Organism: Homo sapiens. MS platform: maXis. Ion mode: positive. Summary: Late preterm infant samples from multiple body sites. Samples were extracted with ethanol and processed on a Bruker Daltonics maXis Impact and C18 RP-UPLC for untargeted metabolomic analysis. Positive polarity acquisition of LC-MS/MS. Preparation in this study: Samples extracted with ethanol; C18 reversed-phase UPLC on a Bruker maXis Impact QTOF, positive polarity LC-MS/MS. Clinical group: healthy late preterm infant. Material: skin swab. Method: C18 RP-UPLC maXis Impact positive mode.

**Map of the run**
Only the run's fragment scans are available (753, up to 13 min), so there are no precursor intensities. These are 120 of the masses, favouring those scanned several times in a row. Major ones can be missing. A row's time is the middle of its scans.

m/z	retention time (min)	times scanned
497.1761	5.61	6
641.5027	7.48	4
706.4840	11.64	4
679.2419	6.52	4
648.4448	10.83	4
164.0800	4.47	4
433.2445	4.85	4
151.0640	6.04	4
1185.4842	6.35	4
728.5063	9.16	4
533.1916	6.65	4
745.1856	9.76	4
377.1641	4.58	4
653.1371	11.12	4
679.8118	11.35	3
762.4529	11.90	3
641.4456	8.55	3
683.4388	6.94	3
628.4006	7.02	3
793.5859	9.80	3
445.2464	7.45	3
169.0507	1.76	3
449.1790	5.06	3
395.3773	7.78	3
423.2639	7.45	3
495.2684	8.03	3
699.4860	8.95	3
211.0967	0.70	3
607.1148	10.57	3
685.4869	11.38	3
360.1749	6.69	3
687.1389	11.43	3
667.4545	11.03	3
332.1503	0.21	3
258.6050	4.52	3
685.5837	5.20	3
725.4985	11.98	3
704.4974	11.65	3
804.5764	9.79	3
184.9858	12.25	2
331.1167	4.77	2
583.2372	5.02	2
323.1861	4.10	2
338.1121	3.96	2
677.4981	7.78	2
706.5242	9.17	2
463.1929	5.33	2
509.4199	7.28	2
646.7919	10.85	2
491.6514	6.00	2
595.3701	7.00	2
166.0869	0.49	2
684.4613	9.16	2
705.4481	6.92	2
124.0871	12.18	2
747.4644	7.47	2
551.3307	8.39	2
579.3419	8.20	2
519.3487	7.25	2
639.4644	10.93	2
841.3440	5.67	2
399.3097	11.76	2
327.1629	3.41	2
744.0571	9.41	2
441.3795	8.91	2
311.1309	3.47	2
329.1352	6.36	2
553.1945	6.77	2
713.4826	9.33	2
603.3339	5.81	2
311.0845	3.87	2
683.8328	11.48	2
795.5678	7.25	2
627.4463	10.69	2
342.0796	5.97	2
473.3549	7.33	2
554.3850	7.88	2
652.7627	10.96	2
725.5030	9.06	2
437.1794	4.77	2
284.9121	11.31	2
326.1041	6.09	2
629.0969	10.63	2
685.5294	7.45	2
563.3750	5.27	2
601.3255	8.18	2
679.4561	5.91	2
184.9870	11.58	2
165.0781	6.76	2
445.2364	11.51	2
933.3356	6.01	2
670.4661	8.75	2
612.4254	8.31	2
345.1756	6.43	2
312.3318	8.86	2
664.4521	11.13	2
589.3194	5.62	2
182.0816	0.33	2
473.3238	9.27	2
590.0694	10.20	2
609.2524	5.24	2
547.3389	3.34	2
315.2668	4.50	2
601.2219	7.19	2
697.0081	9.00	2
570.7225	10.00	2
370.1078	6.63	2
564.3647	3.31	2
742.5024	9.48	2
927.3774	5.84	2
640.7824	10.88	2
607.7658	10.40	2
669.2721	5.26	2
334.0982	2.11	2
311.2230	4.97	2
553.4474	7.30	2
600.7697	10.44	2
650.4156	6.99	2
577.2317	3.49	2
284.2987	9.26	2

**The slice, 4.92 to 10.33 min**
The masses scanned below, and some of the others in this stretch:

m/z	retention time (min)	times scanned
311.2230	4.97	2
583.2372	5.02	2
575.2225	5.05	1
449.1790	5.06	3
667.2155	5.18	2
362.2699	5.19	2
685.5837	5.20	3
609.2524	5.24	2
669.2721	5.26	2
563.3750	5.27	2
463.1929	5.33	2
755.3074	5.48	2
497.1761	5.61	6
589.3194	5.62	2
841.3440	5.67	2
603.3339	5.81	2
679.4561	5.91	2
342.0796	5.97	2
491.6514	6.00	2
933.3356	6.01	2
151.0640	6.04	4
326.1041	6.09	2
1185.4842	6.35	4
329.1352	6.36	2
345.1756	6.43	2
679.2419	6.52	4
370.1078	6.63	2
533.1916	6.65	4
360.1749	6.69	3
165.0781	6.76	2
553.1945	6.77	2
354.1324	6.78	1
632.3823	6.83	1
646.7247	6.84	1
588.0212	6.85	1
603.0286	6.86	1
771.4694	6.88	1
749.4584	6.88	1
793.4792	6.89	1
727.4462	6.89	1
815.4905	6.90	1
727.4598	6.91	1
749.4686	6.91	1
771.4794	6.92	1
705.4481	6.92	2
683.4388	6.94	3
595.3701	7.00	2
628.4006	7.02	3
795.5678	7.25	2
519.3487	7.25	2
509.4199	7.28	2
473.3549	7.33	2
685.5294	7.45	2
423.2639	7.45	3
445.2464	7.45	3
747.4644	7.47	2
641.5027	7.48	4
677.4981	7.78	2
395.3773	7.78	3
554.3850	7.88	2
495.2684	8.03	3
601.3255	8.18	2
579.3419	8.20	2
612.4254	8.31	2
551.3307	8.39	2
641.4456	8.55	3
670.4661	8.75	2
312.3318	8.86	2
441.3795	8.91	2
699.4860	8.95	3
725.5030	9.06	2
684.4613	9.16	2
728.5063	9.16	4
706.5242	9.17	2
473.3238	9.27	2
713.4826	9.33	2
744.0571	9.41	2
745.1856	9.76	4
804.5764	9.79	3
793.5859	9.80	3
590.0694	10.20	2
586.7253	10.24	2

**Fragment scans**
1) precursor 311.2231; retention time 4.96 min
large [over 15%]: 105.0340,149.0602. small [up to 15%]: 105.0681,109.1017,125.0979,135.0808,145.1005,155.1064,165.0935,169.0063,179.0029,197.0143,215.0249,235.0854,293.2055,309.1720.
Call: Likely formula C18H30O4 ([M+H]+, ion C18H31O4+). Confidence 0.76.
Peaks:
  m/z 105.0340 C7H5O+
  m/z 109.1017 C8H13+
  m/z 125.0979 C8H13O+
  m/z 135.0808 C9H11O+
  m/z 145.1005 C11H13+
  m/z 149.0602 C9H9O2+
  m/z 155.1064 C9H15O2+

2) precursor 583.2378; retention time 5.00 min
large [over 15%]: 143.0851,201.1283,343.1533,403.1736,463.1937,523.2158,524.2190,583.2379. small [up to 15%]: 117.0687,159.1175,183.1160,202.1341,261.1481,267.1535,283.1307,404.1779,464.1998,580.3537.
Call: Likely formula C26H40O13 ([M+Na]+, ion C26H40NaO13+). Confidence 0.72.
Peaks:
  m/z 159.1175 C12H15+
  m/z 201.1283 C14H17O+
  m/z 343.1533 C18H24NaO5+
  m/z 403.1736 C20H28NaO7+
  m/z 523.2158 C24H36NaO11+ (C2H4O2 lost)
  m/z 583.2379 C26H40NaO13+ (precursor)

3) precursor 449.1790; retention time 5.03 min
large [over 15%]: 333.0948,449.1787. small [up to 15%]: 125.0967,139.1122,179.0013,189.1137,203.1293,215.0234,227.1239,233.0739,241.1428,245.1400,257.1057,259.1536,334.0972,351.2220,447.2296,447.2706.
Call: Ion formula probably C21H30NaO9+. This scan alone may not settle the call. Confidence 0.87.
Peaks:
  m/z 125.0967 C8H13O+
  m/z 139.1122 C9H15O+
  m/z 189.1137 C9H17O4+
  m/z 203.1293 C10H19O4+
  m/z 227.1239 C10H20NaO4+
  m/z 245.1400 C12H21O5+
  m/z 333.0948 C15H18NaO7+
  m/z 449.1787 C21H30NaO9+ (precursor)

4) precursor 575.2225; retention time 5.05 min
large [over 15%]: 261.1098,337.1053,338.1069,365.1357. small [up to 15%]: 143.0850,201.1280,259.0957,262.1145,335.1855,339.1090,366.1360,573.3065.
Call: Ion formula probably C31H36NaO9+. Confidence 0.60.
Peaks:
  m/z 201.1280 C14H17O+

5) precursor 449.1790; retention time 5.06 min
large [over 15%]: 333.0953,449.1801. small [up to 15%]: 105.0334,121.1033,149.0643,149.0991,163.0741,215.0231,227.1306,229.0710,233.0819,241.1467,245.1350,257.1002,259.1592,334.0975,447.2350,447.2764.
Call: Ion formula probably C21H30NaO9+. This scan alone may not settle the call. Confidence 0.88.
Peaks:
  m/z 105.0334 C7H5O+
  m/z 121.1033 C9H13+
  m/z 227.1306 C12H19O4+
  m/z 233.0819 C13H13O4+
  m/z 241.1467 C13H21O4+
  m/z 333.0953 C15H18NaO7+
  m/z 449.1801 C21H30NaO9+ (precursor)

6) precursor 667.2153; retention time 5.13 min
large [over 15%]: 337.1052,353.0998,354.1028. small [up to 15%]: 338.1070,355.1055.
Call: Ranked ion formulas (unconfirmed): C38H35O11+ 0.11. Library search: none.

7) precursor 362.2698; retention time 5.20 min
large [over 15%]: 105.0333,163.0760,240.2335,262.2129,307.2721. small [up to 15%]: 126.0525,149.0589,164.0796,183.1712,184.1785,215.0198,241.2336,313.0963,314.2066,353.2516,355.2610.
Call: Likely formula C22H35NO3 ([M+H]+, ion C22H36NO3+). Confidence 0.79. Likely class: Benzene and substituted derivatives.
Peaks:
  m/z 105.0333 C7H5O+
  m/z 149.0589 C9H9O2+
  m/z 163.0760 C10H11O2+
  m/z 240.2335 C15H30NO+

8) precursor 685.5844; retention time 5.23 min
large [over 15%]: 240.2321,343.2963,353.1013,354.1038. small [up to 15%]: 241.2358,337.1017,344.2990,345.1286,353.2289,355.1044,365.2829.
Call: Ion formula probably C38H77N4O6+. Another ion of the same compound would help confirm this.

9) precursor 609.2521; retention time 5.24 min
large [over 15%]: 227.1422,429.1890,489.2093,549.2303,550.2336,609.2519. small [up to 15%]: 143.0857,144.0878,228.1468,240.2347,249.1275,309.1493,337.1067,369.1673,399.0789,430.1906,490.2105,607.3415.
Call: Likely formula C28H42O13 ([M+Na]+, ion C28H42NaO13+). This scan alone may not settle the call. Confidence 0.90.
Peaks:
  m/z 143.0857 C11H11+
  m/z 369.1673 C20H26NaO5+
  m/z 429.1890 C22H30NaO7+
  m/z 549.2303 C26H38NaO11+ (C2H4O2 lost)
  m/z 609.2519 C28H42NaO13+ (precursor)

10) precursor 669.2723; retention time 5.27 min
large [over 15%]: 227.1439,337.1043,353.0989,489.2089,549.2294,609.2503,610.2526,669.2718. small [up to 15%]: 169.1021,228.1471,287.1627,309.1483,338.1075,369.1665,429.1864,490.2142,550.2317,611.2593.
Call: Ion formula probably C30H46NaO15+. Confidence 0.69.
Peaks:
  m/z 169.1021 C13H13+
  m/z 227.1439 C16H19O+
  m/z 369.1665 C20H26NaO5+
  m/z 429.1864 C22H30NaO7+
  m/z 489.2089 C24H34NaO9+
  m/z 609.2503 C28H42NaO13+ (C2H4O2 lost)
  m/z 669.2718 C30H46NaO15+ (precursor)

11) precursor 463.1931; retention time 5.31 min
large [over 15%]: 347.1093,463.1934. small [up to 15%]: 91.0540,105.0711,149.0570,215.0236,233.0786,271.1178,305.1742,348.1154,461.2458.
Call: Likely formula C22H32O9 ([M+Na]+, ion C22H32NaO9+). Confidence 0.88.
Peaks:
  m/z 91.0540 C7H7+
  m/z 105.0711 C8H9+
  m/z 149.0570 C7H10NaO2+
  m/z 347.1093 C16H20NaO7+
  m/z 463.1934 C22H32NaO9+ (precursor)

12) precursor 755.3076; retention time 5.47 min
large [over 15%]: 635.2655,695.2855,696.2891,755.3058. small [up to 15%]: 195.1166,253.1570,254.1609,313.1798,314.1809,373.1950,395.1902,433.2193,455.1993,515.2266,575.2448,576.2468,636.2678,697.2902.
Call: Ion formula probably C34H52NaO17+. Confidence 0.67.
Peaks:
  m/z 575.2448 C28H40NaO11+
  m/z 695.2855 C32H48NaO15+ (C2H4O2 lost)
  m/z 755.3058 C34H52NaO17+ (precursor)

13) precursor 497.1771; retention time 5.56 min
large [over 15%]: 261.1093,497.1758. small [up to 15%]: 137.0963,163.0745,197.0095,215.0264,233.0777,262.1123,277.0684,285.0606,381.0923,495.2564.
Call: Likely formula C25H30O9 ([M+Na]+, ion C25H30NaO9+). Confidence 0.87. Likely class: Benzene and substituted derivatives. This scan alone may not settle the call.
Peaks:
  m/z 137.0963 C9H13O+
  m/z 197.0095 C8H5O6+
  m/z 233.0777 C11H14NaO4+
  m/z 261.1093 C13H18NaO4+
  m/z 381.0923 C19H18NaO7+
  m/z 497.1758 C25H30NaO9+ (precursor)

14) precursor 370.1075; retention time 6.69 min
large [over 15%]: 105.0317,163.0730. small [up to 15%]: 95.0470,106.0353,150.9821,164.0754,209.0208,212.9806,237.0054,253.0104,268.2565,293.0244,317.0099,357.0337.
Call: Ranked ion formulas (unconfirmed): C16H18F2N3O3S+ 0.84. If right, neutral C16H17F2N3O3S, [M+H]+. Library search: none.

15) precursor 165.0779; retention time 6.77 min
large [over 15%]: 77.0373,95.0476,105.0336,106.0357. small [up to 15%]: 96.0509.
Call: Ranked ion formulas (unconfirmed): C7H9N4O+ 0.80. If right, neutral C7H8N4O, [M+H]+. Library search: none.

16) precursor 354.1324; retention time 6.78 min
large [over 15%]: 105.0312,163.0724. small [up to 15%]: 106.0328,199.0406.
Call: Ion formula probably C18H21NNaO5+. Another ion of the same compound would help confirm this. Confidence 0.67.
Peaks:
  m/z 105.0312 C5H6NaO+
  m/z 163.0724 C8H12NaO2+
  m/z 199.0406 C12H7O3+

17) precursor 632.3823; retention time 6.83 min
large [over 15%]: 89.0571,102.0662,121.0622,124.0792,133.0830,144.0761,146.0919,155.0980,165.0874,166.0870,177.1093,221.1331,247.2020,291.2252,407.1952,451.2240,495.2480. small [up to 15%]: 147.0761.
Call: No formula scored well. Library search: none.

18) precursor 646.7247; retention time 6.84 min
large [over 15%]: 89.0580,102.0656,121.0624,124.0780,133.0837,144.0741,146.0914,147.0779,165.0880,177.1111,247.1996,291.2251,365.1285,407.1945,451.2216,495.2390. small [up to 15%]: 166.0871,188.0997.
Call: Small ions: 89.0580 C4H9O2+. Possible markers: 89.0580 (polyethylene glycol unit). No formula scored well. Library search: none.

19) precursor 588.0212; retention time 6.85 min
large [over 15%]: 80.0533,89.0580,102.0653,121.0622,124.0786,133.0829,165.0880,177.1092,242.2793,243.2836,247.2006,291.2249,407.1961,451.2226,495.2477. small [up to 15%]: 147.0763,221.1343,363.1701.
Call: Small ions: 89.0580 C4H9O2+. Possible markers: 89.0580 (polyethylene glycol unit). No formula scored well. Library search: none.

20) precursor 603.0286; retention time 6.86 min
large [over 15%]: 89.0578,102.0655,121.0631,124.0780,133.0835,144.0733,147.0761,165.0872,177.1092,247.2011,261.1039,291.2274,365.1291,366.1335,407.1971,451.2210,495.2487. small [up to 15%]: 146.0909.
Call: Small ions: 146.0909 C5H12N3O2+. No formula scored well. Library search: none.

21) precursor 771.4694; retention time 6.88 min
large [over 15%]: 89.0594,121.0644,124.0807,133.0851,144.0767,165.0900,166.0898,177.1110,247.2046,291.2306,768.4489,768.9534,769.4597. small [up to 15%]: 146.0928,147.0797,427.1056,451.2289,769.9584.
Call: Small ions: 89.0594 C4H9O2+. Possible markers: 89.0594 (polyethylene glycol unit). No formula scored well. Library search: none.

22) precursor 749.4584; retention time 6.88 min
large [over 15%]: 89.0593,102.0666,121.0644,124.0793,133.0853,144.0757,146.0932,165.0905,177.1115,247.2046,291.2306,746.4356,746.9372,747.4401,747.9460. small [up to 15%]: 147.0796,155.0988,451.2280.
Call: Small ions: 89.0593 C4H9O2+. Possible markers: 89.0593 (polyethylene glycol unit). No formula scored well. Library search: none.

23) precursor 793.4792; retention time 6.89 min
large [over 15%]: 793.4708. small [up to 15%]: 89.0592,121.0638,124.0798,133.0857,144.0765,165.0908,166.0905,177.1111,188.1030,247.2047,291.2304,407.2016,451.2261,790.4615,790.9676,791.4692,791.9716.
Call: Small ions: 89.0592 C4H9O2+. Possible markers: 89.0592 (polyethylene glycol unit). No formula scored well. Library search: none.

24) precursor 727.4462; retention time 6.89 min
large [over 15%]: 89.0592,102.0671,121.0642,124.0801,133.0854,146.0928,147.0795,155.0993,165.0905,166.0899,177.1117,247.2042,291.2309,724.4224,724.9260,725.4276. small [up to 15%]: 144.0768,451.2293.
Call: Small ions: 89.0592 C4H9O2+. Possible markers: 89.0592 (polyethylene glycol unit). No formula scored well. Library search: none.

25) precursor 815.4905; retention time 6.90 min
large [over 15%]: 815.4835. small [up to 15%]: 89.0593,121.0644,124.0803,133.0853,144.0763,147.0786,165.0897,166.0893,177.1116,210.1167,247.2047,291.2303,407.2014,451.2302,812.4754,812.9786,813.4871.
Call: Small ions: 89.0593 C4H9O2+. Possible markers: 89.0593 (polyethylene glycol unit). No formula scored well. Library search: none.

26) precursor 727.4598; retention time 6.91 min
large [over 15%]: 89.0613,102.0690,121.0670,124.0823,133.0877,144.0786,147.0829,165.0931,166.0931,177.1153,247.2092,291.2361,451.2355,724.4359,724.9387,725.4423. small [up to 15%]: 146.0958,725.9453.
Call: Small ions: 89.0613 C4H9O2+. Possible markers: 89.0613 (polyethylene glycol unit). No formula scored well. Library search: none.

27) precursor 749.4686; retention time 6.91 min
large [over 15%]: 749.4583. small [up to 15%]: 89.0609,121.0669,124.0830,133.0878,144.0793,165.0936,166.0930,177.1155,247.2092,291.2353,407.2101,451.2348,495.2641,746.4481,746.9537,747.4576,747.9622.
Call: Small ions: 89.0609 C4H9O2+. Possible markers: 89.0609 (polyethylene glycol unit). No formula scored well. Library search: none.

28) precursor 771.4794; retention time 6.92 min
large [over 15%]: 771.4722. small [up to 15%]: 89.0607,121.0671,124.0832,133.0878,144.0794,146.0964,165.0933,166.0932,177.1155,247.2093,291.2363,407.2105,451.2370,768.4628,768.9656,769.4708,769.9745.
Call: Small ions: 89.0607 C4H9O2+. Possible markers: 89.0607 (polyethylene glycol unit). No formula scored well. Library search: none.

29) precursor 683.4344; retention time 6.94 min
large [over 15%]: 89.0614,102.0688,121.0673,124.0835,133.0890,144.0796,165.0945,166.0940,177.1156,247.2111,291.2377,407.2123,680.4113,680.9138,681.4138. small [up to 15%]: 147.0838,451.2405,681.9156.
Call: Ion formula probably C35H64NaO11+. This scan alone may not settle the call.

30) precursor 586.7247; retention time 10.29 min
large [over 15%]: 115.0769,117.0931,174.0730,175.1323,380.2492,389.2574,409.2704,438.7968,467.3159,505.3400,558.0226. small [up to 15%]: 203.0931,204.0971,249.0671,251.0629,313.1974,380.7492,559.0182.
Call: Small ions: 117.0931 C6H13O2+. No formula scored well. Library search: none.

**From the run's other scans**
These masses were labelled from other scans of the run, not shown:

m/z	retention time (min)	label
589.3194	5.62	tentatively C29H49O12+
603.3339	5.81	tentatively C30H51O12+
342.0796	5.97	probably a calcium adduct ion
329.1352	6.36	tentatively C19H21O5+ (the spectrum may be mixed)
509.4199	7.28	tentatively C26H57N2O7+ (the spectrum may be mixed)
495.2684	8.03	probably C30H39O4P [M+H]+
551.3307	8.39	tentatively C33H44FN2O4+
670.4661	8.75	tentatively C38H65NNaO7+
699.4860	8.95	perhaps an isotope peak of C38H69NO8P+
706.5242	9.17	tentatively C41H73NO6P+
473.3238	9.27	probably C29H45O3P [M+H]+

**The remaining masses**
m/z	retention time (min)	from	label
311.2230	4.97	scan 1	probably C18H30O4 [M+H]+
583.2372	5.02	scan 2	probably C26H40O13 [M+Na]+
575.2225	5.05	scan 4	tentatively C31H36NaO9+
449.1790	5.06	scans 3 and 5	tentatively C21H30NaO9+
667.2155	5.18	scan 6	no label
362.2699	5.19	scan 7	probably C22H35NO3 [M+H]+
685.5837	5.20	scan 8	tentatively C38H77N4O6+
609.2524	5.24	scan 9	probably C28H42O13 [M+Na]+
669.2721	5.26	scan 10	tentatively C30H46NaO15+
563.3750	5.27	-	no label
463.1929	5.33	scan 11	probably C22H32O9 [M+Na]+
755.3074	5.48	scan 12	tentatively C34H52NaO17+
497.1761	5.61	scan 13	probably C25H30O9 [M+Na]+
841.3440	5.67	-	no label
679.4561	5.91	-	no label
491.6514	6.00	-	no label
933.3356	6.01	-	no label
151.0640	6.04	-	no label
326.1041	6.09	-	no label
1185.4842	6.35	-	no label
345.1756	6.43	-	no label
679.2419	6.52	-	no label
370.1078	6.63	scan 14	no label
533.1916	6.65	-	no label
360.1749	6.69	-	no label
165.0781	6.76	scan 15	no label
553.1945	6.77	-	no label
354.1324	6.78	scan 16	tentatively C18H21NNaO5+
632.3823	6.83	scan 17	no label
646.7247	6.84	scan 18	no label
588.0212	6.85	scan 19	no label
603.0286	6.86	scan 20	no label
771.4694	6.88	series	likely a PEG-type polymer or detergent, in a series 44.026 Da apart in neutral mass
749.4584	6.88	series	likely a PEG-type polymer or detergent, in a series 44.026 Da apart in neutral mass
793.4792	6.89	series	likely a PEG-type polymer or detergent, in a series 44.026 Da apart in neutral mass
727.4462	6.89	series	likely a PEG-type polymer or detergent, in a series 44.026 Da apart in neutral mass
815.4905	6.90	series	likely a PEG-type polymer or detergent, in a series 44.026 Da apart in neutral mass
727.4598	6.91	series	likely a PEG-type polymer or detergent, in a series 44.026 Da apart in neutral mass
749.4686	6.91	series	likely a PEG-type polymer or detergent, in a series 44.026 Da apart in neutral mass
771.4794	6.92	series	likely a PEG-type polymer or detergent, in a series 44.026 Da apart in neutral mass
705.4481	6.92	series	likely a PEG-type polymer or detergent, in a series 44.026 Da apart in neutral mass
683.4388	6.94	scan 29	tentatively C35H64NaO11+, in a PEG-type series, so probably a contaminant
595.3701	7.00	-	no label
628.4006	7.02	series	likely a PEG-type polymer or detergent, in a series 44.026 Da apart in neutral mass
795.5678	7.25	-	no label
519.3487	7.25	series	likely a PEG-type polymer or detergent, in a series 44.026 Da apart in neutral mass
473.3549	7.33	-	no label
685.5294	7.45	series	likely a PEG-type polymer or detergent, in a series 44.026 Da apart in neutral mass
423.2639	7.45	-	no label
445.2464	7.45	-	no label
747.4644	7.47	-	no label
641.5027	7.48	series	likely a PEG-type polymer or detergent, in a series 44.026 Da apart in neutral mass
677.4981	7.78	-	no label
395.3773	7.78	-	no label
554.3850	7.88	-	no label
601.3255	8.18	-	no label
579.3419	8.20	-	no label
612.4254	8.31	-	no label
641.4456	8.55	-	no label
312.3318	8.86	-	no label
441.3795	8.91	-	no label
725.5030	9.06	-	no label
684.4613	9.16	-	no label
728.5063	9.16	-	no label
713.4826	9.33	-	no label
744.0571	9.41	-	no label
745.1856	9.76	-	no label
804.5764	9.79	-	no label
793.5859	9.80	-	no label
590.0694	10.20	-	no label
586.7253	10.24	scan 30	no label